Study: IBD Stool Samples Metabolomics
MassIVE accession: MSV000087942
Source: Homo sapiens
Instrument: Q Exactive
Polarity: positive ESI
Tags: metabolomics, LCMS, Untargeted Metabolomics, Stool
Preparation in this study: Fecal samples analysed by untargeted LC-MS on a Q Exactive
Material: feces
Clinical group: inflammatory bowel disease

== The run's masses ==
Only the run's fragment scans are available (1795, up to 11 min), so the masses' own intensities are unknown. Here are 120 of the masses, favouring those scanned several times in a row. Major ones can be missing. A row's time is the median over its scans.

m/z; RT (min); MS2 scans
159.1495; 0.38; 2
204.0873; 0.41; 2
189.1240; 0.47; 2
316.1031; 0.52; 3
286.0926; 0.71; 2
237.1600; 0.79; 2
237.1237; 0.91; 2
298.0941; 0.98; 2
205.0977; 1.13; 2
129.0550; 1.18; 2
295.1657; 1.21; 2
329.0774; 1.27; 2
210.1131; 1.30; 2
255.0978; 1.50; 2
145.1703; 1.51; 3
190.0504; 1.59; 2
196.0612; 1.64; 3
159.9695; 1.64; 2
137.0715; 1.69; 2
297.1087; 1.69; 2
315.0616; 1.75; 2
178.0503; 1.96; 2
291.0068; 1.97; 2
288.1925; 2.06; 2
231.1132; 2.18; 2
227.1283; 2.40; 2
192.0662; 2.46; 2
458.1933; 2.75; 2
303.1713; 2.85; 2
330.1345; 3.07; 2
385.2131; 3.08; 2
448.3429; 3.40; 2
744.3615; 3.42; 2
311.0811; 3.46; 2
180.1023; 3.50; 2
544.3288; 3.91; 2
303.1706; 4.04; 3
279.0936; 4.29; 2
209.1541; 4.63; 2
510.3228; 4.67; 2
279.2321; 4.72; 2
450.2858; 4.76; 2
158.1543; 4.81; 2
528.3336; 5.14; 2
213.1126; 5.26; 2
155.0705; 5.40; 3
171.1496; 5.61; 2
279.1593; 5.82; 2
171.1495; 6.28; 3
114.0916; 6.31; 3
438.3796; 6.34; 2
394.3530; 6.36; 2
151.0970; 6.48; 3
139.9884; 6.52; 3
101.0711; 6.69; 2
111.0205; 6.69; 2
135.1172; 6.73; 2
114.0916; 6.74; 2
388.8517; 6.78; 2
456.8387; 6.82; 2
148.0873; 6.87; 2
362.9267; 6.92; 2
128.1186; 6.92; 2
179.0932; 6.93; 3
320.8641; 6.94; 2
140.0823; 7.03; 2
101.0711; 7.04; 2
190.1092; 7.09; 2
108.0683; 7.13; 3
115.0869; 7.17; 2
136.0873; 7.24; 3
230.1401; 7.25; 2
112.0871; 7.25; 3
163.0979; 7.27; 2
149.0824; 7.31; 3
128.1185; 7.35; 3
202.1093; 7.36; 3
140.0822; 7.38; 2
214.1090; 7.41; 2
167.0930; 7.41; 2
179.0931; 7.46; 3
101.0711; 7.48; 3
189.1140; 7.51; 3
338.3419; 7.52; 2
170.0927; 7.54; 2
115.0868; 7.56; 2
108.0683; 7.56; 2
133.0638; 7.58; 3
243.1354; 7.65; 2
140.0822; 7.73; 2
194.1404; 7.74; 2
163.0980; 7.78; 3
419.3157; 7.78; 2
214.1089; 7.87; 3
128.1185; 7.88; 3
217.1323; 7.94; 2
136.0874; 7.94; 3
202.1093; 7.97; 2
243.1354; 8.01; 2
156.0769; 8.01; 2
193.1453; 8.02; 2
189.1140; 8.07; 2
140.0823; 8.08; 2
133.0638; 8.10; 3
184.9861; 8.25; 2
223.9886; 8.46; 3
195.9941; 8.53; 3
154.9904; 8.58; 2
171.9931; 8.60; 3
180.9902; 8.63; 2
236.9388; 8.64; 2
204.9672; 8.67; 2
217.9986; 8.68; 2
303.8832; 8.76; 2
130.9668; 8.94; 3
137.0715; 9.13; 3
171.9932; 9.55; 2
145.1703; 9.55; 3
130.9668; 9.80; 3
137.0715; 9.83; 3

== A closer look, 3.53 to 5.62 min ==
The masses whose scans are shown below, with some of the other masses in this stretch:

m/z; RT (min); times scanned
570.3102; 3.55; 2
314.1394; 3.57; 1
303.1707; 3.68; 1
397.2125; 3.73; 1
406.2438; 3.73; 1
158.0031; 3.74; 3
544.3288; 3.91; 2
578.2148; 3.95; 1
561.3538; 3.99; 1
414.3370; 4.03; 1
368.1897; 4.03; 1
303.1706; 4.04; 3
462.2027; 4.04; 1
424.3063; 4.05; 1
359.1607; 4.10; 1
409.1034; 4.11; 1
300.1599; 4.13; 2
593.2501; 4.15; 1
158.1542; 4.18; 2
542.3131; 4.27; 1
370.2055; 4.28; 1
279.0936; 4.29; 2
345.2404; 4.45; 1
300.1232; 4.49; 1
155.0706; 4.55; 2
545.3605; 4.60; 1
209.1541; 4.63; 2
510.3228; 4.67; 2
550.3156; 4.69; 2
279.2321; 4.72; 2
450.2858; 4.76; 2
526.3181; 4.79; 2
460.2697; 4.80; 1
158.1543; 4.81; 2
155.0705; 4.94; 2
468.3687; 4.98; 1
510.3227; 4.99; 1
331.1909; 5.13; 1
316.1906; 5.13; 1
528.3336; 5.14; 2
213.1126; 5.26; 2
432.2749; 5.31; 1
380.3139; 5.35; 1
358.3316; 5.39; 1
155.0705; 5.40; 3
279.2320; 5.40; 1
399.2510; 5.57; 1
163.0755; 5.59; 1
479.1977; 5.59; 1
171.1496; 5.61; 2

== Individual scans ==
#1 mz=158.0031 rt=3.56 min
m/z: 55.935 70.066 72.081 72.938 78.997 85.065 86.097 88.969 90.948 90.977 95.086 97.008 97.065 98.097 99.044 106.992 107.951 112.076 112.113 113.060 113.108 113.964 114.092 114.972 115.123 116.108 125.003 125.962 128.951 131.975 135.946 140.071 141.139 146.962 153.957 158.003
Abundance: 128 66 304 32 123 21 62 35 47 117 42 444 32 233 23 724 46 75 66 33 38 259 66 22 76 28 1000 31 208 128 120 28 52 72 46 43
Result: No annotation.

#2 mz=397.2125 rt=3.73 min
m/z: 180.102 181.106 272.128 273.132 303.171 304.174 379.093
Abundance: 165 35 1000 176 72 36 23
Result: The ion is C23H29N2O4+. Estimated probability 0.97.
Fragment ions:
180.102 = C10H14NO2+
272.128 = C16H18NO3+ loss of C7H11NO
303.171 = C17H23N2O3+ loss of C6H6O

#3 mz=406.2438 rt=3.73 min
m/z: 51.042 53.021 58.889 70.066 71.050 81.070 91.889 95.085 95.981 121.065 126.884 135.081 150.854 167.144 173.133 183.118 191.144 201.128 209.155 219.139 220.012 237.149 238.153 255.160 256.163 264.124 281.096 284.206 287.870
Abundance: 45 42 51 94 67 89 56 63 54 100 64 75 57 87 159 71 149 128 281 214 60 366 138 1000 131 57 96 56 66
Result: Likely formula C19H32O8 ([M+NH4]+, ion C19H36NO8+). Estimated probability 0.94.
Fragment ions:
71.050 = C4H7O+
81.070 = C6H9+
95.085 = C7H11+
121.065 = C8H9O+
135.081 = C9H11O+
167.144 = C11H19O+
173.133 = C13H17+
183.118 = C14H15+
191.144 = C13H19O+
201.128 = C14H17O+
209.155 = C13H21O2+ loss of C6H15NO6
219.139 = C14H19O2+
255.160 = C14H23O4+ loss of C5H13NO4

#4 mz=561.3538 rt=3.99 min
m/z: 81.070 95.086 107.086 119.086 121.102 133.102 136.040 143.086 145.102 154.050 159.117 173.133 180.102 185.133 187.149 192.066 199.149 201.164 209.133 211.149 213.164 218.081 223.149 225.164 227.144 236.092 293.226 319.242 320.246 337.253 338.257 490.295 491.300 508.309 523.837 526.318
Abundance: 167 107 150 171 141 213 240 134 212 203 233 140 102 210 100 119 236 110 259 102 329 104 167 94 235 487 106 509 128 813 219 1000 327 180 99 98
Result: Likely formula C31H45NO7 ([M+NH4]+, ion C31H49N2O7+). Estimated probability 0.94.
Chance of each structure for C31H45NO7 [M+NH4]+:
CC(CCC(=O)Nc1ccc(O)c(C(=O)O)c1)C1CCC2C3C(O)CC4CC(O)CCC4(C)C3CC(O)C12C (in silico) (15%)
something else (85%)
Fragment ions:
81.070 = C6H9+
95.086 = C7H11+
107.086 = C8H11+
119.086 = C9H11+
121.102 = C9H13+
133.102 = C10H13+
136.040 = C7H6NO2+
143.086 = C11H11+
145.102 = C11H13+
154.050 = C7H8NO3+
159.117 = C12H15+
173.133 = C13H17+
180.102 = C10H14NO2+
185.133 = C14H17+
187.149 = C14H19+
192.066 = C10H10NO3+
199.149 = C15H19+
201.164 = C15H21+
209.133 = C16H17+
211.149 = C16H19+
213.164 = C16H21+
218.081 = C12H12NO3+
223.149 = C17H19+
225.164 = C17H21+
227.144 = C16H19O+
236.092 = C12H14NO4+
293.226 = C22H29+
319.242 = C24H31+
337.253 = C24H33O+
490.295 = C31H40NO4+
526.318 = C31H44NO6+ loss of H2O + NH3

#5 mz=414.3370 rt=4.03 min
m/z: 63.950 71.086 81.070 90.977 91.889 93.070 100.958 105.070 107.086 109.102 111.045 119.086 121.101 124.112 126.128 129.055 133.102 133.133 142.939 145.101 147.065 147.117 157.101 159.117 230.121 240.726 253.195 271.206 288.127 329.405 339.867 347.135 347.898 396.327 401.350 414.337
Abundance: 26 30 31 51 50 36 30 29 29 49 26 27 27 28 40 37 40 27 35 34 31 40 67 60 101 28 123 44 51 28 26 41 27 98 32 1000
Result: The ion is C27H44NO2+. Estimated probability 0.99.
Chance of each structure for C27H43NO2 [M+H]+:
CC1CCC2(NC1)OC1CC3C4C=CC5CC(O)CCC5(C)C4CCC3(C)C1C2C (14%)
CC1CC=C(C(C)C2C(O)CC3C4CC=C5CC(O)CCC5(C)C4CCC32C)NC1 (11%)
Solasodine, CC1CCC2(NC1)OC1CC3C4CC=C5CC(O)CCC5(C)C4CCC3(C)C1C2C (10%)
CCC1CCC2(CC3C(CC4C5CC=C6CC(O)CCC6(C)C5CCC34C)O2)NC1 (7%)
CC1CCNC2(C1)OC1CC3C4CC=C5CC(O)CCC5(C)C4CCC3(C)C1C2C (7%)
something else (51%)
Fragment ions:
71.086 = C5H11+
81.070 = C6H9+
93.070 = C7H9+
105.070 = C8H9+
107.086 = C8H11+
109.102 = C8H13+
111.045 = C6H7O2+
119.086 = C9H11+
121.101 = C9H13+
124.112 = C8H14N+
126.128 = C8H16N+
133.102 = C10H13+
145.101 = C11H13+
147.117 = C11H15+
157.101 = C12H13+
159.117 = C12H15+
253.195 = C19H25+ loss of C8H19NO2
271.206 = C19H27O+ loss of C8H17NO
396.327 = C27H42NO+ loss of H2O
414.337 = C27H44NO2+ (precursor)

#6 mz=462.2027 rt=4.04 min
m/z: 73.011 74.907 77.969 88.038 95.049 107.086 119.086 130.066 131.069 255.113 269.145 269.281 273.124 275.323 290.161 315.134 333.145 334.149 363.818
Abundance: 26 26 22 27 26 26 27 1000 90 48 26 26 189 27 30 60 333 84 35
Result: The ion is C26H28N3O5+. Estimated probability 0.99.
Fragment ions:
130.066 = C9H8N+
255.113 = C15H15N2O2+
273.124 = C15H17N2O3+ loss of C11H11NO2
315.134 = C17H19N2O4+ loss of C9H9NO
333.145 = C17H21N2O5+ loss of C9H7N

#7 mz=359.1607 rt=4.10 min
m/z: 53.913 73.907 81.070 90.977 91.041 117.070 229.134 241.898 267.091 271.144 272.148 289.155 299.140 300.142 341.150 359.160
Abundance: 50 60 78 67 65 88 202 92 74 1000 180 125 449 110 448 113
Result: Tentative composition C19H23N2O5+. Estimated probability 0.72.
Fragment ions:
81.070 = C6H9+
117.070 = C9H9+
229.134 = C14H17N2O+ loss of C5H6O4
271.144 = C16H19N2O2+ loss of C3H4O3
289.155 = C16H21N2O3+ loss of C3H2O2
299.140 = C17H19N2O3+ loss of C2H4O2
341.150 = C19H21N2O4+ loss of H2O
359.160 = C19H23N2O5+ (precursor)

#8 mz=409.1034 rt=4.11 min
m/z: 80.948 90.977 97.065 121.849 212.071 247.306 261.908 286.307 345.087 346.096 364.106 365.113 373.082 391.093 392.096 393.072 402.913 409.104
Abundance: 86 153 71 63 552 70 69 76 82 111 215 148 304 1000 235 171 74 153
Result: Ranked ion formulas (unconfirmed): C21H17N2O7+ 0.83. The first would be C21H16N2O7 as [M+H]+. If C21H17N2O7+: peaks explained: 393.072 C20H13N2O7+, 391.093 C21H15N2O6+, 373.082 C21H13N2O5+, 365.113 C20H17N2O5+, 345.087 C20H13N2O4+, 212.071 C13H10NO2+, 97.065 C6H9O+. Precursor loses H2O to 391.093, 2 H2O to 373.082, CO2 to 365.113.

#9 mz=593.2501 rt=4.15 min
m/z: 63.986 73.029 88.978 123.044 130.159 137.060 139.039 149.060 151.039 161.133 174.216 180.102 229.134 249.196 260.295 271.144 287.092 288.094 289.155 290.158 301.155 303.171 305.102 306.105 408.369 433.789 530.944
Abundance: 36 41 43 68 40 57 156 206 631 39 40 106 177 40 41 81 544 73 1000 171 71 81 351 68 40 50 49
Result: Ranked ion formulas (unconfirmed): C32H37N2O9+ 0.12. Small ions: 139.039 C7H7O3+, 123.044 C7H7O2+.

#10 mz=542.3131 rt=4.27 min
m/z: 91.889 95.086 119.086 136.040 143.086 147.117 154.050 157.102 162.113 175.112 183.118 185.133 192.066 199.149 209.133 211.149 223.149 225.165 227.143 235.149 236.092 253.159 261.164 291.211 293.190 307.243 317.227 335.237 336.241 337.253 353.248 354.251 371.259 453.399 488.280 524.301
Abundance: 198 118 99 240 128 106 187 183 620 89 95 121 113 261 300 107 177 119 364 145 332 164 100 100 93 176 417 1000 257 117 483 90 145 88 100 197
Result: C28H48NO7S+ fits the precursor's mass; [M+H]+ of C28H47NO7S. Structure not assigned.
Fragment ions:
95.086 = C7H11+
119.086 = C9H11+
136.040 = C7H6NO2+
143.086 = C11H11+
147.117 = C11H15+
154.050 = C7H8NO3+
157.102 = C12H13+
162.113 = C7H16NO3+
175.112 = C12H15O+
183.118 = C14H15+
185.133 = C14H17+
192.066 = C10H10NO3+
199.149 = C15H19+
209.133 = C16H17+
211.149 = C16H19+
223.149 = C17H19+
225.165 = C17H21+
227.143 = C16H19O+
235.149 = C18H19+
236.092 = C12H14NO4+
253.159 = C18H21O+
261.164 = C20H21+
291.211 = C22H27+
293.190 = C21H25O+
371.259 = C24H35O3+
488.280 = C25H44O7S+•

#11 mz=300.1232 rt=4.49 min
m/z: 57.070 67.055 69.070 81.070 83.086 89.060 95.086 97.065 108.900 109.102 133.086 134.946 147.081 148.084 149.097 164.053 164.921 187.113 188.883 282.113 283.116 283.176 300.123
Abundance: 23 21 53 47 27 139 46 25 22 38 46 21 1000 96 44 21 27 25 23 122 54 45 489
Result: Likely formula C17H17NO4 ([M+H]+, ion C17H18NO4+). Estimated probability 0.76.
Chance of each structure for C17H17NO4 [M+H]+:
2-hydroxy-5-[(4-propan-2-ylbenzoyl)amino]benzoic acid, CC(C)c1ccc(C(=O)Nc2ccc(O)c(C(=O)O)c2)cc1 (38%)
something else (62%)
Fragment ions:
69.070 = C5H9+
81.070 = C6H9+
95.086 = C7H11+
147.081 = C10H11O+ loss of C7H7NO3
149.097 = C10H13O+ loss of C7H5NO3
282.113 = C17H16NO3+ loss of H2O
300.123 = C17H18NO4+ (precursor)

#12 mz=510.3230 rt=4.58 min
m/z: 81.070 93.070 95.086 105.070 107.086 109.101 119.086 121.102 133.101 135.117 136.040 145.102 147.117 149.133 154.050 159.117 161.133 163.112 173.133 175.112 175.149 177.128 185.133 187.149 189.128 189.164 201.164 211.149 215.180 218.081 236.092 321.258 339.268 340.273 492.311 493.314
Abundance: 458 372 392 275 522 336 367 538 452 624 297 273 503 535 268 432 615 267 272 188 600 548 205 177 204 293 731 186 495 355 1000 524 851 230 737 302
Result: Tentative composition C31H44NO5+. Estimated probability 0.70.
Fragment ions:
81.070 = C6H9+
93.070 = C7H9+
95.086 = C7H11+
105.070 = C8H9+
107.086 = C8H11+
109.101 = C8H13+
119.086 = C9H11+
121.102 = C9H13+
133.101 = C10H13+
135.117 = C10H15+
136.040 = C7H6NO2+
145.102 = C11H13+
147.117 = C11H15+
149.133 = C11H17+
154.050 = C7H8NO3+
159.117 = C12H15+
161.133 = C12H17+
163.112 = C11H15O+
173.133 = C13H17+
175.112 = C12H15O+
175.149 = C13H19+
177.128 = C12H17O+
185.133 = C14H17+
187.149 = C14H19+
189.128 = C13H17O+
189.164 = C14H21+
201.164 = C15H21+
211.149 = C16H19+
215.180 = C16H23+
218.081 = C12H12NO3+
236.092 = C12H14NO4+
321.258 = C24H33+ loss of C7H11NO5
339.268 = C24H35O+ loss of C7H9NO4
492.311 = C31H42NO4+ loss of H2O

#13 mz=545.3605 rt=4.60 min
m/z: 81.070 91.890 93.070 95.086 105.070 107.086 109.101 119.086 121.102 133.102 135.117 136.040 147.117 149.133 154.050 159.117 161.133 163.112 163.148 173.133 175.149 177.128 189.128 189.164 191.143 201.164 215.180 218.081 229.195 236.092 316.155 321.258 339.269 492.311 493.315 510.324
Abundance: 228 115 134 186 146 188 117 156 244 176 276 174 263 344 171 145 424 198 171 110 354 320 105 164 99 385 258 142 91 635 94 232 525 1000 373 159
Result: Tentatively CC(CCC(=O)Nc1ccc(O)c(C(=O)O)c1)C1CCC2C3C(O)CC4CC(O)CCC4(C)C3CCC12C or a related isomer (C31H45NO6, [M+NH4]+). Estimated probability 0.51. Likely class: Steroids and steroid derivatives.
Chance of each structure for C31H45NO6 [M+NH4]+:
CC(CCC(=O)Nc1ccc(O)c(C(=O)O)c1)C1CCC2C3C(O)CC4CC(O)CCC4(C)C3CCC12C (39%)
something else (61%)
Fragment ions:
81.070 = C6H9+
93.070 = C7H9+
95.086 = C7H11+
105.070 = C8H9+
107.086 = C8H11+
109.101 = C8H13+
119.086 = C9H11+
121.102 = C9H13+
133.102 = C10H13+
135.117 = C10H15+
136.040 = C7H6NO2+
147.117 = C11H15+
149.133 = C11H17+
154.050 = C7H8NO3+
159.117 = C12H15+
161.133 = C12H17+
163.112 = C11H15O+
163.148 = C12H19+
173.133 = C13H17+
175.149 = C13H19+
177.128 = C12H17O+
189.128 = C13H17O+
189.164 = C14H21+
191.143 = C13H19O+
201.164 = C15H21+
215.180 = C16H23+
218.081 = C12H12NO3+
229.195 = C17H25+
236.092 = C12H14NO4+
316.155 = C18H22NO4+
321.258 = C24H33+
339.269 = C24H35O+
492.311 = C31H42NO4+ loss of 2 H2O + NH3
510.324 = C31H44NO5+ loss of H2O + NH3

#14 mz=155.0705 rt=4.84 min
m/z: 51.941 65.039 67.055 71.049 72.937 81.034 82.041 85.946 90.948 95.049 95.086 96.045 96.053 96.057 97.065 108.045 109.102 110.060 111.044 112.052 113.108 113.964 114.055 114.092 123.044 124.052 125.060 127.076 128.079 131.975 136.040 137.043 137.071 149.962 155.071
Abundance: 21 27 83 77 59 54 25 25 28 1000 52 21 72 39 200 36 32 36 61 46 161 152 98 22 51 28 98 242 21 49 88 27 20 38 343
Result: The ion is C8H11O3+. Estimated probability 1.00.
Fragment ions:
67.055 = C5H7+ loss of C3H4O3
71.049 = C4H7O+ loss of C4H4O2
81.034 = C5H5O+ loss of C3H6O2
95.049 = C6H7O+ loss of C2H4O2
97.065 = C6H9O+ loss of C2H2O2
111.044 = C6H7O2+ loss of C2H4O
123.044 = C7H7O2+ loss of CH4O
125.060 = C7H9O2+ loss of CH2O
127.076 = C7H11O2+ loss of CO
155.071 = C8H11O3+ (precursor)

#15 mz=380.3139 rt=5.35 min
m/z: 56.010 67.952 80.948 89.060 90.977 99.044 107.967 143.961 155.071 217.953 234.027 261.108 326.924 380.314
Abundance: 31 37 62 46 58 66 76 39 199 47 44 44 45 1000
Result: The ion is C21H43NNaO3+. This ion alone may not settle the call.

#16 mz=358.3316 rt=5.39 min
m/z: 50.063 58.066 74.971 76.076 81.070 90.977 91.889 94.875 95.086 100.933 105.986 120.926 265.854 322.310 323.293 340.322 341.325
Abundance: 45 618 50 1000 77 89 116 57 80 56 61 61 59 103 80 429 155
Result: Tentatively 12-hydroxy-N-(2-hydroxypropyl)octadecanamide, CCCCCCC(O)CCCCCCCCCCC(=O)NCC(C)O or a related isomer (C21H43NO3, [M+H]+). Estimated probability 0.53.
Fragment ions:
58.066 = C3H8N+
76.076 = C3H10NO+
81.070 = C6H9+
95.086 = C7H11+
322.310 = C21H40NO+ loss of 2 H2O
340.322 = C21H42NO2+ loss of H2O

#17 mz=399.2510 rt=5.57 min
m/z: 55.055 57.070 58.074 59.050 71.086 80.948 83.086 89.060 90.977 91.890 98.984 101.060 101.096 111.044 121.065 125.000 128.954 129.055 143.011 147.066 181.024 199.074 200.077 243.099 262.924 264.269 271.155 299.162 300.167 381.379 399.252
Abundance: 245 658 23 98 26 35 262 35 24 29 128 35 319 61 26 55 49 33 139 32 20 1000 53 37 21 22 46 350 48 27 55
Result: [M+H]+ of C18H39O7P: Tri(butoxyethyl)phosphate, CCCCOCCOP(=O)(OCCOCCCC)OCCOCCCC. Estimated probability 0.95.
Chance of each structure for C18H39O7P [M+H]+:
Tri(butoxyethyl)phosphate, CCCCOCCOP(=O)(OCCOCCCC)OCCOCCCC (95%)
something else (5%)
Fragment ions:
55.055 = C4H7+
57.070 = C4H9+
59.050 = C3H7O+
83.086 = C6H11+
98.984 = H4O4P+
101.096 = C6H13O+
111.044 = C6H7O2+
125.000 = C2H6O4P+
143.011 = C2H8O5P+
199.074 = C6H16O5P+
299.162 = C12H28O6P+ loss of C6H12O
399.252 = C18H40O7P+ (precursor)

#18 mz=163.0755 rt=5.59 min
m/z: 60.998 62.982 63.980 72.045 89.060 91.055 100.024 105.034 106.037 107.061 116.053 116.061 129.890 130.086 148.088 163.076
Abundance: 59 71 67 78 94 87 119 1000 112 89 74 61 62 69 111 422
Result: The ion is C10H11O2+. Possibly formed in the source. Estimated probability 1.00.
Fragment ions:
91.055 = C7H7+ loss of C3H4O2
105.034 = C7H5O+ loss of C3H6O
163.076 = C10H11O2+ (precursor)

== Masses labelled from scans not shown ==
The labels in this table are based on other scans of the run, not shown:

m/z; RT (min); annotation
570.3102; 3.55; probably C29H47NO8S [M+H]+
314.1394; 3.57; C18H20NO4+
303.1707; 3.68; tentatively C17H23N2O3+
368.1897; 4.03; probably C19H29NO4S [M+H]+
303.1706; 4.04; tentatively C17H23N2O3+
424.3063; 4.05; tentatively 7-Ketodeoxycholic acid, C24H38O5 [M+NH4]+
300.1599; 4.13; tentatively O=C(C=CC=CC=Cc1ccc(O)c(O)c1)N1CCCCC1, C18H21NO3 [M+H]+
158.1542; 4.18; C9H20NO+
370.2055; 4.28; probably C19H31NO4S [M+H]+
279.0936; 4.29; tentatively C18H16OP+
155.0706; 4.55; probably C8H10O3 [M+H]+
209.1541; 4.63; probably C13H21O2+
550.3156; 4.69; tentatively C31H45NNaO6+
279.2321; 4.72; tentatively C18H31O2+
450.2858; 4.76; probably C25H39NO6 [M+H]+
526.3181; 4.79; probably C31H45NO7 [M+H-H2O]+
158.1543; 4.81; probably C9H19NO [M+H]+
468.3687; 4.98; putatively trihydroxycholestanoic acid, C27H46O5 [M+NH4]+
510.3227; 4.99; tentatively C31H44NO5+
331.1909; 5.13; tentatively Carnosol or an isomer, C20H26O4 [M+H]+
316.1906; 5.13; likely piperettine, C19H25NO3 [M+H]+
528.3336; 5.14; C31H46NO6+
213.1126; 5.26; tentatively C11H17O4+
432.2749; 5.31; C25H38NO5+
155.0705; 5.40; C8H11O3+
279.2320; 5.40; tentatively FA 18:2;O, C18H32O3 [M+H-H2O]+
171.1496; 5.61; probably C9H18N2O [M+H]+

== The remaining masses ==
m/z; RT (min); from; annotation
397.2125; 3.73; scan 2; C23H29N2O4+
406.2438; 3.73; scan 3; probably C19H32O8 [M+NH4]+
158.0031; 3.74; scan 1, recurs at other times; unknown (perhaps background, or a peak's tail)
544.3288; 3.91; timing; probably [M+H]+ of the molecule that gives 561.3538 (C31H45NO7)
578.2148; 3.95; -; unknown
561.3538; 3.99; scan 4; probably C31H45NO7 [M+NH4]+
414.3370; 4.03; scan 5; C27H44NO2+
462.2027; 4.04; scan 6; C26H28N3O5+
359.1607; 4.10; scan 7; tentatively C19H23N2O5+
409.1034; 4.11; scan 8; unknown
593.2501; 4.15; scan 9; unknown
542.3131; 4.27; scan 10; probably C28H47NO7S [M+H]+
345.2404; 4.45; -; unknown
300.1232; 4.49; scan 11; probably C17H17NO4 [M+H]+
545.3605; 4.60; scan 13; tentatively CC(CCC(=O)Nc1ccc(O)c(C(=O)O)c1)C1CCC2C3C(O)CC4CC(O)CCC4(C)C3CCC12C or an isomer, C31H45NO6 [M+NH4]+
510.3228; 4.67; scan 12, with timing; probably [M+H-H2O]+ of the molecule that gives 545.3605 (C31H45NO6)
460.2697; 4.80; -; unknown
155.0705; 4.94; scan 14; C8H11O3+
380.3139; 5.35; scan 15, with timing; probably [M+Na]+ of the molecule that gives 358.3316 (tentatively 12-hydroxy-N-(2-hydroxypropyl)octadecanamide or an isomer), usually a lab contaminant
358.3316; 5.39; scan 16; tentatively 12-hydroxy-N-(2-hydroxypropyl)octadecanamide or an isomer, C21H43NO3 [M+H]+, usually a lab contaminant
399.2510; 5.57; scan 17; Tri(butoxyethyl)phosphate, C18H39O7P [M+H]+, usually a lab contaminant
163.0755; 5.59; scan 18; C10H11O2+
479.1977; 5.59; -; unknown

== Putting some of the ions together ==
- At 3.99 min, 2 masses probably come from one molecule, C31H45NO7: 561.3538 [M+NH4]+ and 544.3288 [M+H]+.
- At 4.60 min, 2 masses probably come from one molecule, tentatively CC(CCC(=O)Nc1ccc(O)c(C(=O)O)c1)C1CCC2C3C(O)CC4CC(O)CCC4(C)C3CCC12C or an isomer (C31H45NO6): 545.3605 [M+NH4]+ and 510.3228 [M+H-H2O]+.
- At 5.39 min, 2 masses probably come from one molecule, tentatively 12-hydroxy-N-(2-hydroxypropyl)octadecanamide or an isomer (C21H43NO3), usually a lab contaminant: 358.3316 [M+H]+ and 380.3139 [M+Na]+.